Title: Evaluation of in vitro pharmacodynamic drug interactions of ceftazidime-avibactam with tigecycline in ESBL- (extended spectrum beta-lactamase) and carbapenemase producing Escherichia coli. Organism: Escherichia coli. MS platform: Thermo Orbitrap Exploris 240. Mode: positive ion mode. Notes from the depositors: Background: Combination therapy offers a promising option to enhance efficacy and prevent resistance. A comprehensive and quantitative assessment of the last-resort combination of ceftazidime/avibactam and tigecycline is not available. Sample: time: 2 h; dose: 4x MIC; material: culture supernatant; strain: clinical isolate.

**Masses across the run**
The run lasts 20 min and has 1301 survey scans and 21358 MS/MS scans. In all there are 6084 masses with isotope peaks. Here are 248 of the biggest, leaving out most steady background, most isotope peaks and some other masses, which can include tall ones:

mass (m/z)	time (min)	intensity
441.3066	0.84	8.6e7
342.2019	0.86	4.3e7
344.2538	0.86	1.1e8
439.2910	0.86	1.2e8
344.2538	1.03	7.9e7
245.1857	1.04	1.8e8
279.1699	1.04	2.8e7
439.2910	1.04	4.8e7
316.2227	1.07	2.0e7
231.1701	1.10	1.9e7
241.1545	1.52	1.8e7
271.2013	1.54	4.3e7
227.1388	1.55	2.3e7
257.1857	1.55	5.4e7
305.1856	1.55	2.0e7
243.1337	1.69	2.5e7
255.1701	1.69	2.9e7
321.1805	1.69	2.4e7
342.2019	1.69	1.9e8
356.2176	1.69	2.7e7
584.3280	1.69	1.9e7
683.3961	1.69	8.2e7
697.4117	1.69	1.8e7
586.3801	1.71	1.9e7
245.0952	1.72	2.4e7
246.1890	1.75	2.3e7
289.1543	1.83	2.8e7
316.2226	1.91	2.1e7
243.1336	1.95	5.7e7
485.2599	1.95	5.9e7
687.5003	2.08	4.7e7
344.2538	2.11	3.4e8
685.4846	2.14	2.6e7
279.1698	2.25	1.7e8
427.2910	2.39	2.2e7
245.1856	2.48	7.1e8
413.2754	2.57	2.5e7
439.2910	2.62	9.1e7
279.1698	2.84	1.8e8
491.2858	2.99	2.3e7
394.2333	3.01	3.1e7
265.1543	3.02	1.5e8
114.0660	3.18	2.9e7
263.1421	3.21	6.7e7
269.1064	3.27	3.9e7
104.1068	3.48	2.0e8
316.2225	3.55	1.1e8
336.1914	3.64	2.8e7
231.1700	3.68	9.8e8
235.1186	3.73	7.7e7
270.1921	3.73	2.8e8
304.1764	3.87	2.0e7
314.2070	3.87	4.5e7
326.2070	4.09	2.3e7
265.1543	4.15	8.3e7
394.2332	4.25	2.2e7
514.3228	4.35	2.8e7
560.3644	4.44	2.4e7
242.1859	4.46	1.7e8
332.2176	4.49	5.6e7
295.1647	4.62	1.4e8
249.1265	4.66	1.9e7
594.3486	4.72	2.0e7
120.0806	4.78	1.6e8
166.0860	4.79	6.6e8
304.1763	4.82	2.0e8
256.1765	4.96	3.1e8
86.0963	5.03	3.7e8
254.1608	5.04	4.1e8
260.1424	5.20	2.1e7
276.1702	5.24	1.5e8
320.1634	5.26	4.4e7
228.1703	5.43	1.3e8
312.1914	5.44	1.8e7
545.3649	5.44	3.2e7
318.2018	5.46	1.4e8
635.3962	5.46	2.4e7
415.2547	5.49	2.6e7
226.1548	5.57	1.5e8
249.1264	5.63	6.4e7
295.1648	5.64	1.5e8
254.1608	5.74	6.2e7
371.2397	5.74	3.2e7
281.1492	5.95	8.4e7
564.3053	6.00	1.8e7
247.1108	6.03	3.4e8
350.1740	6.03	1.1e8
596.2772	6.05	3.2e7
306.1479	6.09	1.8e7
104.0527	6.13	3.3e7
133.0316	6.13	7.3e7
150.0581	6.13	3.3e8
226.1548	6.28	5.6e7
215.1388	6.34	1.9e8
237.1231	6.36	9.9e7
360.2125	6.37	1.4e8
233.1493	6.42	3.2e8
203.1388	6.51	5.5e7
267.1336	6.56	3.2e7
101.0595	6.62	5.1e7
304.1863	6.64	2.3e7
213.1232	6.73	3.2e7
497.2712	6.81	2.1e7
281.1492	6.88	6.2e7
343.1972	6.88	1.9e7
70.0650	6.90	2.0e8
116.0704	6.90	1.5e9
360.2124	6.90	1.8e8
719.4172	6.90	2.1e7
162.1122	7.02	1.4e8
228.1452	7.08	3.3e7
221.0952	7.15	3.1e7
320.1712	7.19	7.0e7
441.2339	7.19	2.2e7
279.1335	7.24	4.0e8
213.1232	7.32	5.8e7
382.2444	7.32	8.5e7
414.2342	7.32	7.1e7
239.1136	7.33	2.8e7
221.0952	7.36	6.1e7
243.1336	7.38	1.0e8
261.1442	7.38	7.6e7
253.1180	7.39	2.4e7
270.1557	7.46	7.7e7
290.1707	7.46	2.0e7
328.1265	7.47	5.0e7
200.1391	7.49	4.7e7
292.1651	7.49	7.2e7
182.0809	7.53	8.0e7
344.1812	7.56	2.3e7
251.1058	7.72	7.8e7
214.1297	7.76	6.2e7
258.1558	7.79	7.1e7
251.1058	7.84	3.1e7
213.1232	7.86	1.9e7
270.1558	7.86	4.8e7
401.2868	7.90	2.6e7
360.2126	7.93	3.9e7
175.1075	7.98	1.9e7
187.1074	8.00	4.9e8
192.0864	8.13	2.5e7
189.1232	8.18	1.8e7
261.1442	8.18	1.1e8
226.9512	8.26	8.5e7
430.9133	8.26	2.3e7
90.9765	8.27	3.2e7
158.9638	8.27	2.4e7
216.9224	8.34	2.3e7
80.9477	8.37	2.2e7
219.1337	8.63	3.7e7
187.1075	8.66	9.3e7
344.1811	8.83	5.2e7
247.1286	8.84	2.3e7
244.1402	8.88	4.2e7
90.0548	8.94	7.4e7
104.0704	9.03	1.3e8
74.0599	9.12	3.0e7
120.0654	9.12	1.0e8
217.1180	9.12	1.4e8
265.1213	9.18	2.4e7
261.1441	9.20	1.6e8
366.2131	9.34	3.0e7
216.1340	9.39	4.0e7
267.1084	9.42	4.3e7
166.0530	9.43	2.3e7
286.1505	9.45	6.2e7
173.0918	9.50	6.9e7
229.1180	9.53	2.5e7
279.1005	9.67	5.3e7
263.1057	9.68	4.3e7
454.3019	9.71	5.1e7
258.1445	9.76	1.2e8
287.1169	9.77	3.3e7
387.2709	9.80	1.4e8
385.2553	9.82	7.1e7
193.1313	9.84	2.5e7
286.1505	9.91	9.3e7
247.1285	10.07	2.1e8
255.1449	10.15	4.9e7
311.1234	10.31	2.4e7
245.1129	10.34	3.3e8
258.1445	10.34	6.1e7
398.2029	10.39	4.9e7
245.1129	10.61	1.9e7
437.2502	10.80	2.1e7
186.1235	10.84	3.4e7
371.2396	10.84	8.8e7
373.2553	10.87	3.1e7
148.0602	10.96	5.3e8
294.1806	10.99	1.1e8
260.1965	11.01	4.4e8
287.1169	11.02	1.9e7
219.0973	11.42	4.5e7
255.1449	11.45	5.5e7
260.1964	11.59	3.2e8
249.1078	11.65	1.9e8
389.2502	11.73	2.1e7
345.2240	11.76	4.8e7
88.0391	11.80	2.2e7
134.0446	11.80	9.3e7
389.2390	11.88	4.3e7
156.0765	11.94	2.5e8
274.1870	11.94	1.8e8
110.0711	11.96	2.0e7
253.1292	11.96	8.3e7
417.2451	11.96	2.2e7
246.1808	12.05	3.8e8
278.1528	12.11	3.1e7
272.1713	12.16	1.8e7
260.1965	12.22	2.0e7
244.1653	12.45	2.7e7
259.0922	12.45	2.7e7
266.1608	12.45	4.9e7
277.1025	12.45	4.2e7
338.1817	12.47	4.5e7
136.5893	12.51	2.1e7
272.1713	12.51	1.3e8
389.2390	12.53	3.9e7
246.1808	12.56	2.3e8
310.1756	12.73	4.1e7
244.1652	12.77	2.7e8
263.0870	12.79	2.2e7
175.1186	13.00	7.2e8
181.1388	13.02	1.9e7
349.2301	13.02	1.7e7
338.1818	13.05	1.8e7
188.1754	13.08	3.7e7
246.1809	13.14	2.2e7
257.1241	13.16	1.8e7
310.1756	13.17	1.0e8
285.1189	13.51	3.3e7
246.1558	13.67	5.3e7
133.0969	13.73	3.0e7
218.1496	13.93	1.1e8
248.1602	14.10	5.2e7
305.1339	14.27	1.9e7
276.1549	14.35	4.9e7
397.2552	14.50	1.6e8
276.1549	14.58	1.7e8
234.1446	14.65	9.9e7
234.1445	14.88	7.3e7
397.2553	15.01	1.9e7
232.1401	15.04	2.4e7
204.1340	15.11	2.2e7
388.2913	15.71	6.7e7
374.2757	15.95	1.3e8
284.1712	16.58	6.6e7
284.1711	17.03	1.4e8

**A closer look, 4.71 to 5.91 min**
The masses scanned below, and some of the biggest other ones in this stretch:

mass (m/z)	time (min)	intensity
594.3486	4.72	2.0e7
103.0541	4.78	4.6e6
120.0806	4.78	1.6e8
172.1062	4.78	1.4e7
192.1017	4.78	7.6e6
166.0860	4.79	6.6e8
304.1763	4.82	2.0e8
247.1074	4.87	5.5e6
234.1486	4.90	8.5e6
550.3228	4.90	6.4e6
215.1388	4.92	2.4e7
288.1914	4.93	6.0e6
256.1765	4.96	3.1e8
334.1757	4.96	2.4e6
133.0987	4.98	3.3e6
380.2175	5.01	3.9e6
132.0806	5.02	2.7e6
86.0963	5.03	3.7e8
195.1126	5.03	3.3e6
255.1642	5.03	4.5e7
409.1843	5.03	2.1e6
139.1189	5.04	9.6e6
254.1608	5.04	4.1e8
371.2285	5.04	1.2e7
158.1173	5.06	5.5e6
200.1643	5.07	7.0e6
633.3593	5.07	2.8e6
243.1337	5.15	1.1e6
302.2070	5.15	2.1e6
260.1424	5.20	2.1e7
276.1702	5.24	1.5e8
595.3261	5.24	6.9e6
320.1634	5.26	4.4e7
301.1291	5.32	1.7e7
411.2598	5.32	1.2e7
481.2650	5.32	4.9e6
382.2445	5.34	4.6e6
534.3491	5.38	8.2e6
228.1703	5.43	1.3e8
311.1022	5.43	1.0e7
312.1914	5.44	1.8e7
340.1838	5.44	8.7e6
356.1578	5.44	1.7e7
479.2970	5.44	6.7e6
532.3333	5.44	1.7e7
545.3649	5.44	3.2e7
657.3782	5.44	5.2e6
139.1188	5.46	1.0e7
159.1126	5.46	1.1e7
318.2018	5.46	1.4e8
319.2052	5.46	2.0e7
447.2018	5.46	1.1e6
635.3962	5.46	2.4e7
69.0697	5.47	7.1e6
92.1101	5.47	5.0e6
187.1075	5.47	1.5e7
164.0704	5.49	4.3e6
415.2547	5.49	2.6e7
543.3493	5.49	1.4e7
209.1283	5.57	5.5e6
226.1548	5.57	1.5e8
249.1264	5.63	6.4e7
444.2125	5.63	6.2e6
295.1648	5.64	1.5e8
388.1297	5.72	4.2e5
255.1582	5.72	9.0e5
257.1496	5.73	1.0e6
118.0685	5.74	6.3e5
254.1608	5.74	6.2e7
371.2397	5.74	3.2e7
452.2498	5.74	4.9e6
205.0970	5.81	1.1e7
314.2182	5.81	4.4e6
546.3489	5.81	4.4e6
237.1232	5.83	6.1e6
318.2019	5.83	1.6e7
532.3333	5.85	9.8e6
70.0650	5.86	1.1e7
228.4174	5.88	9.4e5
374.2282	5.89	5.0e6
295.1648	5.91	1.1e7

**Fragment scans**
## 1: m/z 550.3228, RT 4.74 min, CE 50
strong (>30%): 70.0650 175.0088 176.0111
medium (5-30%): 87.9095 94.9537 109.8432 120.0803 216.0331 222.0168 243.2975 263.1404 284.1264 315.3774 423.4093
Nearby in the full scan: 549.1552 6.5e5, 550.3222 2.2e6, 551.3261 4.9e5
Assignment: Low-mass fragments fit 120.0803 C8H10N+, 70.0650 C4H8N+. No formula scored well. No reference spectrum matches.

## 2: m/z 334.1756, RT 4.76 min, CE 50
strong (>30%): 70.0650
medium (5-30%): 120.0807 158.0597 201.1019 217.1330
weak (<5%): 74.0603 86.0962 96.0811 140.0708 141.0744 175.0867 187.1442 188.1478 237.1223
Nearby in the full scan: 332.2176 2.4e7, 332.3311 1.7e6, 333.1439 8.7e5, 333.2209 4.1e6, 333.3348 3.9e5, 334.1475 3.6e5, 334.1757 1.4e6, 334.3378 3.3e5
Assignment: [M+H]+ of C17H23N3O4; a weak lead is Pro-Phe-Ala, CC(NC(=O)C(Cc1ccccc1)NC(=O)C1CCCN1)C(=O)O or something close to it. Estimated probability 0.68.
Annotated peaks:
  70.0650: C4H8N+
  86.0962: C5H12N+
  120.0807: C8H10N+
  158.0597: C10H8NO+ (loss of C7H16N2O3)
  201.1019: C12H13N2O+ (loss of C5H11NO3)
  217.1330: C13H17N2O+ (loss of C4H7NO3)

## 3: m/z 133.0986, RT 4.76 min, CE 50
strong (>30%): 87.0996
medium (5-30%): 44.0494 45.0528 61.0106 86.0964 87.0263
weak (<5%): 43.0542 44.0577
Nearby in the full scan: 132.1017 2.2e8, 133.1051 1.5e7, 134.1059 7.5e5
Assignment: Low-mass fragments fit 86.0964 C5H12N+, 44.0494 C2H6N+. No formula scored well. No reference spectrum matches. The spectrum may be mixed.

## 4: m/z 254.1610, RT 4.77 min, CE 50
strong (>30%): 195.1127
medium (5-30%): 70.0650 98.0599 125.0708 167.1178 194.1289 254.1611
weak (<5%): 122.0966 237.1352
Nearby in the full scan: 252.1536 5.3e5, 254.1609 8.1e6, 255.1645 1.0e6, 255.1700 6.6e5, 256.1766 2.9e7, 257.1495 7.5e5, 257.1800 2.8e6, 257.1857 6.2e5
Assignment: [M+H]+ of C11H19N5O2; a weak lead is Verpacamide A, NC(N)=NCCCC1NC(=O)C2CCCN2C1=O or something close to it. Estimated probability 0.59. Class: Carboxylic acids and derivatives.
Annotated peaks:
  70.0650: C4H8N+ (loss of C7H12N4O2)
  98.0599: C5H8NO+ (loss of C6H12N4O)
  125.0708: C6H9N2O+ (loss of C5H11N3O)
  167.1178: C9H15N2O+ (loss of C2H5N3O)
  194.1289: C10H16N3O+ (loss of CH4N2O)
  195.1127: C10H15N2O2+ (loss of CH5N3)
  254.1611: precursor

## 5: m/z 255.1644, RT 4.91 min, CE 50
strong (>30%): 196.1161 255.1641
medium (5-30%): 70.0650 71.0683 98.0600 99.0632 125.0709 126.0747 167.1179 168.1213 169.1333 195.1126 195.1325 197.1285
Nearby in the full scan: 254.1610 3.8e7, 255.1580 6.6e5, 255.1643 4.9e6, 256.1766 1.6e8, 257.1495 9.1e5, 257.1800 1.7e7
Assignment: Ion formula C11H20N5O2+; adduct and structure open. What was isolated is the M+1 isotope of that ion.

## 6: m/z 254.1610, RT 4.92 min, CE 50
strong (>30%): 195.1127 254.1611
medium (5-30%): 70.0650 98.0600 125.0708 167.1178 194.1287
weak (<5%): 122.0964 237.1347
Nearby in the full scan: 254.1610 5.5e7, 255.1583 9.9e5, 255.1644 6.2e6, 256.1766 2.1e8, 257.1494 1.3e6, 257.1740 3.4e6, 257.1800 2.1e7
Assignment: [M+H]+ of C11H19N5O2; a weak lead is Verpacamide A, NC(N)=NCCCC1NC(=O)C2CCCN2C1=O or something close to it. Estimated probability 0.60.
Annotated peaks:
  70.0650: C4H8N+ (loss of C7H12N4O2)
  98.0600: C5H8NO+ (loss of C6H12N4O)
  125.0708: C6H9N2O+ (loss of C5H11N3O)
  167.1178: C9H15N2O+ (loss of C2H5N3O)
  194.1287: C10H16N3O+ (loss of CH4N2O)
  195.1127: C10H15N2O2+ (loss of CH5N3)
  254.1611: precursor

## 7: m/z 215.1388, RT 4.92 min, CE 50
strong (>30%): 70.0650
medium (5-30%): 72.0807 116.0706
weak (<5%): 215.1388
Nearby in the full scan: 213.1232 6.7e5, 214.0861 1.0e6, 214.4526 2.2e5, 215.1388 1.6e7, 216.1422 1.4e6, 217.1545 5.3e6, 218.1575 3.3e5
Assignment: [M+H]+ of C10H18N2O3; probably H-Pro-Val-OH, CC(C)C(NC(=O)C1CCCN1)C(=O)O or a near isomer. Estimated probability 0.78. Class: Carboxylic acids and derivatives.
Annotated peaks:
  70.0650: C4H8N+ (loss of C6H11NO3)
  72.0807: C4H10N+ (loss of C6H9NO3)
  116.0706: C5H10NO2+ (loss of C5H9NO)
  215.1388: precursor

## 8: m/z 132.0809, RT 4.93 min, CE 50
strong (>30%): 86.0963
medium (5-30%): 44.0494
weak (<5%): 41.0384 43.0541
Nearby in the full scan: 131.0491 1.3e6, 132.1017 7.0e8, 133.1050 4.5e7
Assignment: Ion formula probably C9H10N+. Possibly formed in the source. Some main peaks are unassigned, so the spectrum may be mixed. The spectrum may be mixed.

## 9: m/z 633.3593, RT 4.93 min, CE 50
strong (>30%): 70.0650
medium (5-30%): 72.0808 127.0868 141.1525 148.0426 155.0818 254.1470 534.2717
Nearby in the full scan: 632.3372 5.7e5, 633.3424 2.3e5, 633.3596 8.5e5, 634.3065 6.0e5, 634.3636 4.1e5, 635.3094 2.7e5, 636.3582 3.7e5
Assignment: Likely formula C31H48N6O8 ([M+H]+, ion C31H49N6O8+). Estimated probability 0.90.
Annotated peaks:
  70.0650: C4H8N+
  72.0808: C4H10N+
  127.0868: C6H11N2O+
  155.0818: C7H11N2O2+
  534.2717: C29H36N5O5+

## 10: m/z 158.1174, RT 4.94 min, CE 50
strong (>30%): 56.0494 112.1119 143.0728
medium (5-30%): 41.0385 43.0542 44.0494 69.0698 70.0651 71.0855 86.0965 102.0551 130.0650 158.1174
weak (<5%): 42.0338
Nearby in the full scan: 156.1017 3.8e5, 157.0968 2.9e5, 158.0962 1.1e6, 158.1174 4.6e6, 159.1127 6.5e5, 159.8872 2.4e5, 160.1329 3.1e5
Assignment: Likely formula C8H15NO2 ([M+H]+, ion C8H16NO2+). Estimated probability 0.73.
Annotated peaks:
  41.0385: C3H5+ (loss of C5H11NO2)
  42.0338: C2H4N+ (loss of C6H12O2)
  43.0542: C3H7+ (loss of C5H9NO2)
  44.0494: C2H6N+ (loss of C6H10O2)
  56.0494: C3H6N+ (loss of C5H10O2)
  69.0698: C5H9+ (loss of C3H7NO2)
  70.0651: C4H8N+ (loss of C4H8O2)
  71.0855: C5H11+ (loss of C3H5NO2)
  86.0965: C5H12N+ (loss of C3H4O2)
  102.0551: C4H8NO2+ (loss of C4H8)
  112.1119: C7H14N+ (loss of CH2O2)
  158.1174: precursor

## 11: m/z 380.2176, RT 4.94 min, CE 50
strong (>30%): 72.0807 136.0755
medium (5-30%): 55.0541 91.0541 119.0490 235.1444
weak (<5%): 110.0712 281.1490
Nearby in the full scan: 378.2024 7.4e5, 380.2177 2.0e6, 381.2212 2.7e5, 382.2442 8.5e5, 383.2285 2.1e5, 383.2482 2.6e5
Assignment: Likely formula C19H29N3O5 ([M+H]+, ion C19H30N3O5+). Estimated probability 1.00.
Annotated peaks:
  55.0541: C4H7+
  72.0807: C4H10N+
  91.0541: C7H7+
  119.0490: C8H7O+
  136.0755: C8H10NO+
  235.1444: C13H19N2O2+ (loss of C6H11NO3)
Possible structures for C19H29N3O5 [M+H]+ (probability):
  0.23 Val-tyr-val, CC(C)C(N)C(=O)NC(Cc1ccc(O)cc1)C(=O)NC(C(=O)O)C(C)C
  0.07 Tyr-Val-Val, CC(C)C(NC(=O)C(NC(=O)C(N)Cc1ccc(O)cc1)C(C)C)C(=O)O
  0.70 other

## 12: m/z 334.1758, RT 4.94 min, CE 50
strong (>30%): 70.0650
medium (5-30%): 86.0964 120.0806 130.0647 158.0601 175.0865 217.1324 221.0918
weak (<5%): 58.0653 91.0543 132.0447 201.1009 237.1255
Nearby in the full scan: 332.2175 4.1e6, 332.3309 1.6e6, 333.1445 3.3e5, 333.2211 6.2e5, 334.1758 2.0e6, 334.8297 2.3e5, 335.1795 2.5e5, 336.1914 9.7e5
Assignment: [M+H]+ of C17H23N3O4; a weak lead is Pro-Phe-Ala, CC(NC(=O)C(Cc1ccccc1)NC(=O)C1CCCN1)C(=O)O or something close to it. Estimated probability 0.68.
Annotated peaks:
  70.0650: C4H8N+
  86.0964: C5H12N+
  120.0806: C8H10N+
  130.0647: C9H8N+
  158.0601: C10H8NO+ (loss of C7H16N2O3)
  175.0865: C10H11N2O+ (loss of C7H13NO3)
  217.1324: C13H17N2O+ (loss of C4H7NO3)
  221.0918: C11H13N2O3+ (loss of C6H11NO)

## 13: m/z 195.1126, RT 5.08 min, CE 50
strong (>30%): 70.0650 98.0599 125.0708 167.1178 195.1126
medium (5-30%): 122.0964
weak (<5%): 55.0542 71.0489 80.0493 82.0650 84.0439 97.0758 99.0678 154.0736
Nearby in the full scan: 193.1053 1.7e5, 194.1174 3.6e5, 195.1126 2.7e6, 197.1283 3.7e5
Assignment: This mass peaks at the same time as that of scan 4, whose fragments include this mass, so it may be a piece formed before the scan. Without that clue: Ion formula C10H15N2O2+; adduct and structure open. Estimated probability 1.00.
Annotated peaks:
  70.0650: C4H8N+ (loss of C6H7NO2)
  97.0758: C5H9N2+ (loss of C5H6O2)
  98.0599: C5H8NO+ (loss of C5H7NO)
  122.0964: C8H12N+ (loss of C2H3NO2)
  125.0708: C6H9N2O+ (loss of C4H6O)
  167.1178: C9H15N2O+ (loss of CO)
  195.1126: precursor

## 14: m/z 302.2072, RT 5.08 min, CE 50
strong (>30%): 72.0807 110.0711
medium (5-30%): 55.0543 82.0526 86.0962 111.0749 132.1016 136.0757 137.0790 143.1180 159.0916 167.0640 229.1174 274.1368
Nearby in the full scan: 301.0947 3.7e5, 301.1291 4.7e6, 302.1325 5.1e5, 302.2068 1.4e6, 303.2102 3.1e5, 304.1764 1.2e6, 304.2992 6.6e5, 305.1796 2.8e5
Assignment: Likely formula C14H27N3O4 ([M+H]+, ion C14H28N3O4+). Estimated probability 0.99. Class: Polypeptides.
Annotated peaks:
  55.0543: C4H7+
  72.0807: C4H10N+
  86.0962: C5H12N+
  110.0711: C5H8N3+ (loss of C9H20O4)
  132.1016: C6H14NO2+ (loss of C8H14N2O2)
  136.0757: C8H10NO+
  143.1180: C7H15N2O+ (loss of C7H13NO3)
  159.0916: C10H11N2+
  229.1174: C10H17N2O4+ (loss of C4H11N)
Possible structures for C14H27N3O4 [M+H]+ (probability):
  0.22 Val-Ala-Ile, CCC(C)C(NC(=O)C(C)NC(=O)C(N)C(C)C)C(=O)O
  0.11 Val-Ala-Leu, CC(C)CC(NC(=O)C(C)NC(=O)C(N)C(C)C)C(=O)O
  0.67 other

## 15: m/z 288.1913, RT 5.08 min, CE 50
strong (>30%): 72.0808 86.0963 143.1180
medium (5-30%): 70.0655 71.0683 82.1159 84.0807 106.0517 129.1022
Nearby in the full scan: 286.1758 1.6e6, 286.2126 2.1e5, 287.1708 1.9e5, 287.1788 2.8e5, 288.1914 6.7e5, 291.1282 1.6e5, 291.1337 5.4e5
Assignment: Likely formula C13H25N3O4 ([M+H]+, ion C13H26N3O4+). Estimated probability 0.95.
Annotated peaks:
  70.0655: C4H8N+
  72.0808: C4H10N+
  84.0807: C5H10N+
  86.0963: C5H12N+
  106.0517: C6H6N2+•
  129.1022: C6H13N2O+ (loss of C7H13NO3)
  143.1180: C7H15N2O+ (loss of C6H11NO3)
Possible structures for C13H25N3O4 [M+H]+ (probability):
  0.07 Gly-Ile-Val, CCC(C)C(NC(=O)CN)C(=O)NC(C(=O)O)C(C)C
  0.06 Gly-Val-Ile, CCC(C)C(NC(=O)C(NC(=O)CN)C(C)C)C(=O)O
  0.87 other

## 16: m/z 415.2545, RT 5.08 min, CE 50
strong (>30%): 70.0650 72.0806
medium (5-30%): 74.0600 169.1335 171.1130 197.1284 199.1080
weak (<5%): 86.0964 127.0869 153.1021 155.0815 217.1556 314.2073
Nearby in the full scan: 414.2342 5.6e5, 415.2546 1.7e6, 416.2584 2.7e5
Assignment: Likely formula C19H34N4O6 ([M+H]+, ion C19H35N4O6+). Estimated probability 1.00.
Annotated peaks:
  70.0650: C4H8N+
  72.0806: C4H10N+
  74.0600: C3H8NO+
  86.0964: C5H12N+
  169.1335: C9H17N2O+
  171.1130: C8H15N2O2+
  197.1284: C10H17N2O2+
  199.1080: C9H15N2O3+
Possible structures for C19H34N4O6 [M+H]+ (probability):
  0.21 CC(C)C(NC(=O)C(NC(=O)C1CCCN1C(=O)C(N)C(C)O)C(C)C)C(=O)O (in silico)
  0.79 other

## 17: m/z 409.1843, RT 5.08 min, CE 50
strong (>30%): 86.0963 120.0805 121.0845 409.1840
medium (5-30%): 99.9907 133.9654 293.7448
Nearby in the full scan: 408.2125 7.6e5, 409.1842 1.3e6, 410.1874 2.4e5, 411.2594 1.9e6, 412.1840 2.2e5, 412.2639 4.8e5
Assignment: Likely formula C17H30N4O5 ([M+K]+, ion C17H30KN4O5+). This ion alone may not settle the call. Estimated probability 0.91.
Annotated peaks:
  86.0963: C5H12N+
  120.0805: C8H10N+
  409.1840: precursor

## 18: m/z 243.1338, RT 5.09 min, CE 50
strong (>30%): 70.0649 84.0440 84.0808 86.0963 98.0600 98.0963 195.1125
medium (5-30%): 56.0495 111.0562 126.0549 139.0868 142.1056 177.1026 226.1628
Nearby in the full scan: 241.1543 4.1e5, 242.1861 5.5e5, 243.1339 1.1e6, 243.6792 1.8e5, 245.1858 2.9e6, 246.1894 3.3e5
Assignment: Ion formula C11H19N2O4+; adduct and structure open. Possibly formed in the source. Estimated probability 0.99.
Annotated peaks:
  56.0495: C3H6N+ (loss of C8H13NO4)
  70.0649: C4H8N+ (loss of C7H11NO4)
  84.0440: C4H6NO+ (loss of C7H13NO3)
  84.0808: C5H10N+ (loss of C6H9NO4)
  86.0963: C5H12N+ (loss of C6H7NO4)
  98.0600: C5H8NO+ (loss of C6H11NO3)
  98.0963: C6H12N+ (loss of C5H7NO4)
  126.0549: C6H8NO2+ (loss of C5H11NO2)
  139.0868: C7H11N2O+ (loss of C4H8O3)
  177.1026: C10H13N2O+
  195.1125: C10H15N2O2+ (loss of CH4O2)

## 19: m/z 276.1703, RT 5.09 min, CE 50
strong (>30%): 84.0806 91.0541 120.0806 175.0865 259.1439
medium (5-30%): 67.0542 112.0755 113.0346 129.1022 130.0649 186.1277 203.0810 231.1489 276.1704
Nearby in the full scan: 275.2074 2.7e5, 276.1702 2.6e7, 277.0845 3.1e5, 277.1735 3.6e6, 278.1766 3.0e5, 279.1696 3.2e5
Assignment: Likely formula C15H21N3O2 ([M+H]+, ion C15H22N3O2+). Estimated probability 0.97.
Annotated peaks:
  67.0542: C5H7+
  84.0806: C5H10N+ (loss of C10H12N2O2)
  91.0541: C7H7+ (loss of C8H15N3O2)
  112.0755: C6H10NO+ (loss of C9H12N2O)
  113.0346: C4H5N2O2+ (loss of C11H17N)
  120.0806: C8H10N+ (loss of C7H12N2O2)
  129.1022: C6H13N2O+ (loss of C9H9NO)
  130.0649: C9H8N+ (loss of C6H14N2O2)
  175.0865: C10H11N2O+ (loss of C5H11NO)
  186.1277: C13H16N+ (loss of C2H6N2O2)
  203.0810: C11H11N2O2+ (loss of C4H11N)
  231.1489: C14H19N2O+ (loss of CH3NO)
  259.1439: C15H19N2O2+ (loss of NH3)
  276.1704: precursor
Possible structures for C15H21N3O2 [M+H]+ (probability):
  0.17 3-(4-aminobutyl)-6-benzylpiperazine-2,5-dione, NCCCCC1NC(=O)C(Cc2ccccc2)NC1=O
  0.05 CC(C)(N)CC1NC(=O)C(Cc2ccccc2)NC1=O (in silico)
  0.78 other

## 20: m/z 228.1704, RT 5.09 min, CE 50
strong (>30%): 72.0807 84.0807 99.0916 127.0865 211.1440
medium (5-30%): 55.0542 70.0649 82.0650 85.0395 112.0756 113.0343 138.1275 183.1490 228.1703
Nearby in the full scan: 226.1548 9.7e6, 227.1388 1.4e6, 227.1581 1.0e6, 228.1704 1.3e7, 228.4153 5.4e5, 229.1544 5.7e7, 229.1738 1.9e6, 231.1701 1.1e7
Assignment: Ion formula C11H22N3O2+; adduct and structure open. Estimated probability 0.97.
Annotated peaks:
  55.0542: C4H7+ (loss of C7H15N3O2)
  70.0649: C4H8N+ (loss of C7H14N2O2)
  72.0807: C4H10N+ (loss of C7H12N2O2)
  82.0650: C5H8N+ (loss of C6H14N2O2)
  84.0807: C5H10N+ (loss of C6H12N2O2)
  85.0395: C3H5N2O+ (loss of C8H17NO)
  99.0916: C5H11N2+ (loss of C6H11NO2)
  112.0756: C6H10NO+ (loss of C5H12N2O)
  113.0343: C4H5N2O2+ (loss of C7H17N)
  127.0865: C6H11N2O+ (loss of C5H11NO)
  138.1275: C9H16N+ (loss of C2H6N2O2)
  183.1490: C10H19N2O+ (loss of CH3NO)
  211.1440: C11H19N2O2+ (loss of NH3)
  228.1703: precursor
Possible structures for C11H21N3O2 [M+H]+ (probability):
  0.10 3-(4-aminobutyl)-6-propan-2-ylpiperazine-2,5-dione, CC(C)C1NC(=O)C(CCCCN)NC1=O (in silico)
  0.90 other

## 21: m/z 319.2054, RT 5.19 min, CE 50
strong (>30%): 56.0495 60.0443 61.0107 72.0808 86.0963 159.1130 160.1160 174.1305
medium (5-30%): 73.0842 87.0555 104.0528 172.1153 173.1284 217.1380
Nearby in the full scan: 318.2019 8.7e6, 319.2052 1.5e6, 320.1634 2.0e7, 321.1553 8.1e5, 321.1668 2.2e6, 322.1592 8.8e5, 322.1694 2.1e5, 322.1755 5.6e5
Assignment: Likely formula C14H27N3O5 ([M+H]+, ion C14H28N3O5+). Estimated probability 0.92. Class: Carboxylic acids and derivatives. What was isolated is the M+1 isotope of that ion.

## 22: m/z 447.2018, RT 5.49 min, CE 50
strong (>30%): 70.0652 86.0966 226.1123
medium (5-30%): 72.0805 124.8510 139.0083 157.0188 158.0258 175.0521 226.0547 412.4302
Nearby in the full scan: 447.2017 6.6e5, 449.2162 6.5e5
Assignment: Low-mass fragments fit 86.0966 C5H12N+, 72.0805 C4H10N+, 70.0652 C4H8N+. No formula scored well. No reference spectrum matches.

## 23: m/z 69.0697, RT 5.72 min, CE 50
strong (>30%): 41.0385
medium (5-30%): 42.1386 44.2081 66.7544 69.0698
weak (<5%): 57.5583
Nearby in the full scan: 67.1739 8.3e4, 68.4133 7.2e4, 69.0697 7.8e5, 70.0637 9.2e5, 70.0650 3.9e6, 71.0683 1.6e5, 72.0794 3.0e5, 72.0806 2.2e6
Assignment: Ion formula C5H9+; adduct and structure open. A better scan would help confirm this. Estimated probability 0.93.
Annotated peaks:
  41.0385: C3H5+ (loss of C2H4)
  69.0698: precursor

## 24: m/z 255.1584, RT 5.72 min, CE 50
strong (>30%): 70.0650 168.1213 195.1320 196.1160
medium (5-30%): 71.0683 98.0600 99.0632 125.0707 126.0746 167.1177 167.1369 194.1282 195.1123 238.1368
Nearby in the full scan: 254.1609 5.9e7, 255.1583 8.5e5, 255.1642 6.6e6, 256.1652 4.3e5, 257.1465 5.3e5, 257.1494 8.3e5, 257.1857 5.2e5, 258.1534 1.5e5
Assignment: Low-mass fragments fit 70.0650 C4H8N+. No formula scored well. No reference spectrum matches. The spectrum may be mixed.

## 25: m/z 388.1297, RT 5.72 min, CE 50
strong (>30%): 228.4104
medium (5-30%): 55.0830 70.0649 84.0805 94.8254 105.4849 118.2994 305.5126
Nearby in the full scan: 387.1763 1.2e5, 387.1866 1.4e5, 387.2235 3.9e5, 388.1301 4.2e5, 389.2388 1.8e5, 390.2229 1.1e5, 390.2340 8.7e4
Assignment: Ion formula C14H27KN3O5S+; adduct and structure open. This ion alone may not settle the call. Some main peaks are unassigned, so the spectrum may be mixed.

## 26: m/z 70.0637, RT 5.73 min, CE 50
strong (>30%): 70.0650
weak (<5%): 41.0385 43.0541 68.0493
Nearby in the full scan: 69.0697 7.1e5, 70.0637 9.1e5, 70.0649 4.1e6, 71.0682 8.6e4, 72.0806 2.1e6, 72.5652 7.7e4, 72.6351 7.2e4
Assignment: Ion formula probably C4H8N+. Estimated probability 0.88.
Annotated peaks:
  41.0385: C3H5+ (loss of CH3N)
  43.0541: C3H7+ (loss of HCN)
  70.0650: precursor

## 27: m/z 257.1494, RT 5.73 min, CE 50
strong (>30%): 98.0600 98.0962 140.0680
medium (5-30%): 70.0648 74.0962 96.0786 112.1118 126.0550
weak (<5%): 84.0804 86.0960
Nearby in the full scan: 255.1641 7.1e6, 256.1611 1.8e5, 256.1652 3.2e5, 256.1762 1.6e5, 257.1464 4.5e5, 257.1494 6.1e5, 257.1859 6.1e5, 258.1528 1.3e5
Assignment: Ion formula C12H21N2O4+; adduct and structure open. A better scan would help confirm this. Estimated probability 0.97. The spectrum may be mixed.
Annotated peaks:
  70.0648: C4H8N+ (loss of C8H13NO4)
  74.0962: C4H12N+ (loss of C8H9NO4)
  98.0600: C5H8NO+ (loss of C7H13NO3)
  98.0962: C6H12N+ (loss of C6H9NO4)
  112.1118: C7H14N+ (loss of C5H7NO4)
  126.0550: C6H8NO2+ (loss of C6H13NO2)

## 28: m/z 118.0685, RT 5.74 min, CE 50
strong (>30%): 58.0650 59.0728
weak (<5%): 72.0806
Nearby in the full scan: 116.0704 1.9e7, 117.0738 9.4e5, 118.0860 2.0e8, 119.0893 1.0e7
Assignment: Ion formula probably C5H12NS+. Estimated probability 0.59. The spectrum may be mixed.
Annotated peaks:
  58.0650: C3H8N+ (loss of C2H4S)

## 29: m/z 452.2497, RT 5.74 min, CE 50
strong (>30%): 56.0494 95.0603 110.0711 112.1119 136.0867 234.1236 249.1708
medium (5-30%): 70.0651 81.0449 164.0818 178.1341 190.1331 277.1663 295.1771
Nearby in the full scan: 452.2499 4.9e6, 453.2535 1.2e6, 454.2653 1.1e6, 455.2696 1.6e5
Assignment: Ion formula probably C21H34N5O6+. A better scan would help confirm this. Estimated probability 0.77.
Annotated peaks:
  56.0494: C3H6N+
  70.0651: C4H8N+
  81.0449: C4H5N2+
  95.0603: C5H7N2+
  110.0711: C5H8N3+
  112.1119: C7H14N+
  136.0867: C7H10N3+
  164.0818: C8H10N3O+
  178.1341: C10H16N3+
  190.1331: C11H16N3+
  234.1236: C12H16N3O2+
  249.1708: C13H21N4O+
  277.1663: C14H21N4O2+ (loss of C7H13NO4)
  295.1771: C16H25NO4+•

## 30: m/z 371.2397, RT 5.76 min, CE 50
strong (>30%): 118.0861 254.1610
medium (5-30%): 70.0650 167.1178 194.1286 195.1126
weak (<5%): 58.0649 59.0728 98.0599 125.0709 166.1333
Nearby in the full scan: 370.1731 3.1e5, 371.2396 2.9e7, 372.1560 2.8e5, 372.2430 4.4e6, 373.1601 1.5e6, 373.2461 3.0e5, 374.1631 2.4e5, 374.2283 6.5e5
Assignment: Ranked ion formulas (unconfirmed): C16H31N6O4+ 0.59. The first would be C16H30N6O4 as [M+H]+. If C16H31N6O4+: fragments: 254.1610 C11H20N5O2+, 195.1126 C10H15N2O2+, 194.1286 C10H16N3O+, 167.1178 C9H15N2O+, 118.0861 C5H12NO2+, 98.0599 C5H8NO+, 70.0650 C4H8N+. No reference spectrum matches.

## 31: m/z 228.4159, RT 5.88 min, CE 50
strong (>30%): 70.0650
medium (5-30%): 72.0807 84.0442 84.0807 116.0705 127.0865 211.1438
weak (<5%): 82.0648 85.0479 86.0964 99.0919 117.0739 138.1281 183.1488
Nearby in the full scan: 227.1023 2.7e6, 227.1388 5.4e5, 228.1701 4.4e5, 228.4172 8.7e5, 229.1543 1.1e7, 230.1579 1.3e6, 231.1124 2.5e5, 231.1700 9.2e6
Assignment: No formula scored well. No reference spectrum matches.

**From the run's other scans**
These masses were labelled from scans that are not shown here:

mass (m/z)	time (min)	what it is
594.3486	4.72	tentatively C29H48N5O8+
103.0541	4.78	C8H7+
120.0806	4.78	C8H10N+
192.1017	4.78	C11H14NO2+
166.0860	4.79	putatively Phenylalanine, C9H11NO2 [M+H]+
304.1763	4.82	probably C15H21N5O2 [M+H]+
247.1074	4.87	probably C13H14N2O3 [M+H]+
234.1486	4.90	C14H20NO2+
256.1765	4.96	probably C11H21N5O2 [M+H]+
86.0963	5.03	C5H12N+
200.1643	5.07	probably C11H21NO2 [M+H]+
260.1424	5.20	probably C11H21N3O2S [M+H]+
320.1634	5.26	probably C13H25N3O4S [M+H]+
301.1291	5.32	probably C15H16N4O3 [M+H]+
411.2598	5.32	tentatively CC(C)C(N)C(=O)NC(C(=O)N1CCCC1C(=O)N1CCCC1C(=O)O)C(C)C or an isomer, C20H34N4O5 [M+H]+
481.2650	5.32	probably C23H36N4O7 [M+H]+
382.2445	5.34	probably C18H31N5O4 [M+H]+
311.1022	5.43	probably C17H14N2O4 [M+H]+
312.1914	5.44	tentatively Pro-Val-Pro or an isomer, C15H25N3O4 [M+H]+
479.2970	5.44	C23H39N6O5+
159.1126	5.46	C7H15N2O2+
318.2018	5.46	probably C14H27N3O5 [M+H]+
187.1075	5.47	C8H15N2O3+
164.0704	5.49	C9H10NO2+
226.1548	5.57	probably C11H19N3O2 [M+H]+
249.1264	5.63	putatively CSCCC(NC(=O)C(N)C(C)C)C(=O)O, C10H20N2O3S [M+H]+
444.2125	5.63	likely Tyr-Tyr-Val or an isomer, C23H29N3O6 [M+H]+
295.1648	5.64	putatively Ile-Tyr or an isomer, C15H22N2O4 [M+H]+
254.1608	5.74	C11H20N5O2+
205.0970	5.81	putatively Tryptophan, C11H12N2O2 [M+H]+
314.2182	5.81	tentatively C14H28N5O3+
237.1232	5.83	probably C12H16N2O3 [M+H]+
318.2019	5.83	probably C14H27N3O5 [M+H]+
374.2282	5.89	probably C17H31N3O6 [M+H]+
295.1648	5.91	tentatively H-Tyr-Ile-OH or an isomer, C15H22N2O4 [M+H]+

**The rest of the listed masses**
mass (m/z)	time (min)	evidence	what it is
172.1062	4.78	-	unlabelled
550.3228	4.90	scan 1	unlabelled
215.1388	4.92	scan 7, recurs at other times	likely H-Pro-Val-OH or an isomer, C10H18N2O3 [M+H]+ (perhaps background, or a peak's tail)
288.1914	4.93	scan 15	probably C13H25N3O4 [M+H]+
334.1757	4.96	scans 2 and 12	tentatively Pro-Phe-Ala or an isomer, C17H23N3O4 [M+H]+
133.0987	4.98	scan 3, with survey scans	probably an isotope peak of 132.1017
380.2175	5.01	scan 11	probably C19H29N3O5 [M+H]+
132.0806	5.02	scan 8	tentatively C9H10N+ (the spectrum may be mixed)
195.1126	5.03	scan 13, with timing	C10H15N2O2+, probably an in-source fragment of the molecule that gives 254.1608 (tentatively Verpacamide A or an isomer)
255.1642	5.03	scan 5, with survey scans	probably an isotope peak of 254.1608
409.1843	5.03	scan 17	probably C17H30N4O5 [M+K]+
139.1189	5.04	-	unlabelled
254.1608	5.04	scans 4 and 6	tentatively Verpacamide A or an isomer, C11H19N5O2 [M+H]+
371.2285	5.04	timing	probably [M+H]+ of the molecule that gives 409.1843 (C17H30N4O5)
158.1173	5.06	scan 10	probably C8H15NO2 [M+H]+
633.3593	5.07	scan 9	probably C31H48N6O8 [M+H]+
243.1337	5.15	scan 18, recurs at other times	C11H19N2O4+ (perhaps background, or a peak's tail)
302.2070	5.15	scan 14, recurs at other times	probably C14H27N3O4 [M+H]+ (perhaps background, or a peak's tail)
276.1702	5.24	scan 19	probably C15H21N3O2 [M+H]+
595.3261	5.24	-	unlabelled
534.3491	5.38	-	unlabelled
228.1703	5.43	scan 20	C11H22N3O2+
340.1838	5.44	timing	probably [M+Na]+ of the molecule that gives 318.2018 (C14H27N3O5)
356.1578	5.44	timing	probably [M+K]+ of the molecule that gives 318.2018 (C14H27N3O5)
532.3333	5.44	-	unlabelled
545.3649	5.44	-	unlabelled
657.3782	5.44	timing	probably [2M+Na]+ of the molecule that gives 318.2018 (C14H27N3O5)
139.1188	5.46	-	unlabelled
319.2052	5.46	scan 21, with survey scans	probably an isotope peak of 318.2018
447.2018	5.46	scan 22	unlabelled
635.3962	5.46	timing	probably [2M+H]+ of the molecule that gives 318.2018 (C14H27N3O5)
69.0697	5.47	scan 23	probably C5H9+
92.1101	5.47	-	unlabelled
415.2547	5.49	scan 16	probably C19H34N4O6 [M+H]+
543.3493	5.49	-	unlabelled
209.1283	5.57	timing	probably [M+H-NH3]+ of the molecule that gives 226.1548 (C11H19N3O2)
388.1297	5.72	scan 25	probably C14H27KN3O5S+ (the spectrum may be mixed)
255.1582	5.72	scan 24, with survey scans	probably an isotope peak of 254.1608
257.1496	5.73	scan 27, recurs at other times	probably C12H21N2O4+ (the spectrum may be mixed) (perhaps background, or a peak's tail)
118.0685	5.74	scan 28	tentatively C5H12NS+ (the spectrum may be mixed)
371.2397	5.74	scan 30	unlabelled
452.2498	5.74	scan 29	tentatively C21H34N5O6+
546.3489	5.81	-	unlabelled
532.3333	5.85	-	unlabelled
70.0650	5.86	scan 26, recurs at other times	tentatively C4H8N+ (perhaps background, or a peak's tail)
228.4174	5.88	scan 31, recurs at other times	unlabelled (perhaps background, or a peak's tail)

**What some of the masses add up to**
- At 5.03 min, 2 masses probably come from one molecule, C17H30N4O5: 409.1843 [M+K]+ and 371.2285 [M+H]+.
- At 5.04 min, 2 masses probably come from one molecule, tentatively Verpacamide A or an isomer (C11H19N5O2): 254.1608 [M+H]+ and 195.1126 fragment.
- At 5.46 min, 5 masses probably come from one molecule, C14H27N3O5: 318.2018 [M+H]+, 340.1838 [M+Na]+, 356.1578 [M+K]+, 635.3962 [2M+H]+ and 657.3782 [2M+Na]+.
- At 5.57 min, 2 masses probably come from one molecule, C11H19N3O2: 226.1548 [M+H]+ and 209.1283 [M+H-NH3]+.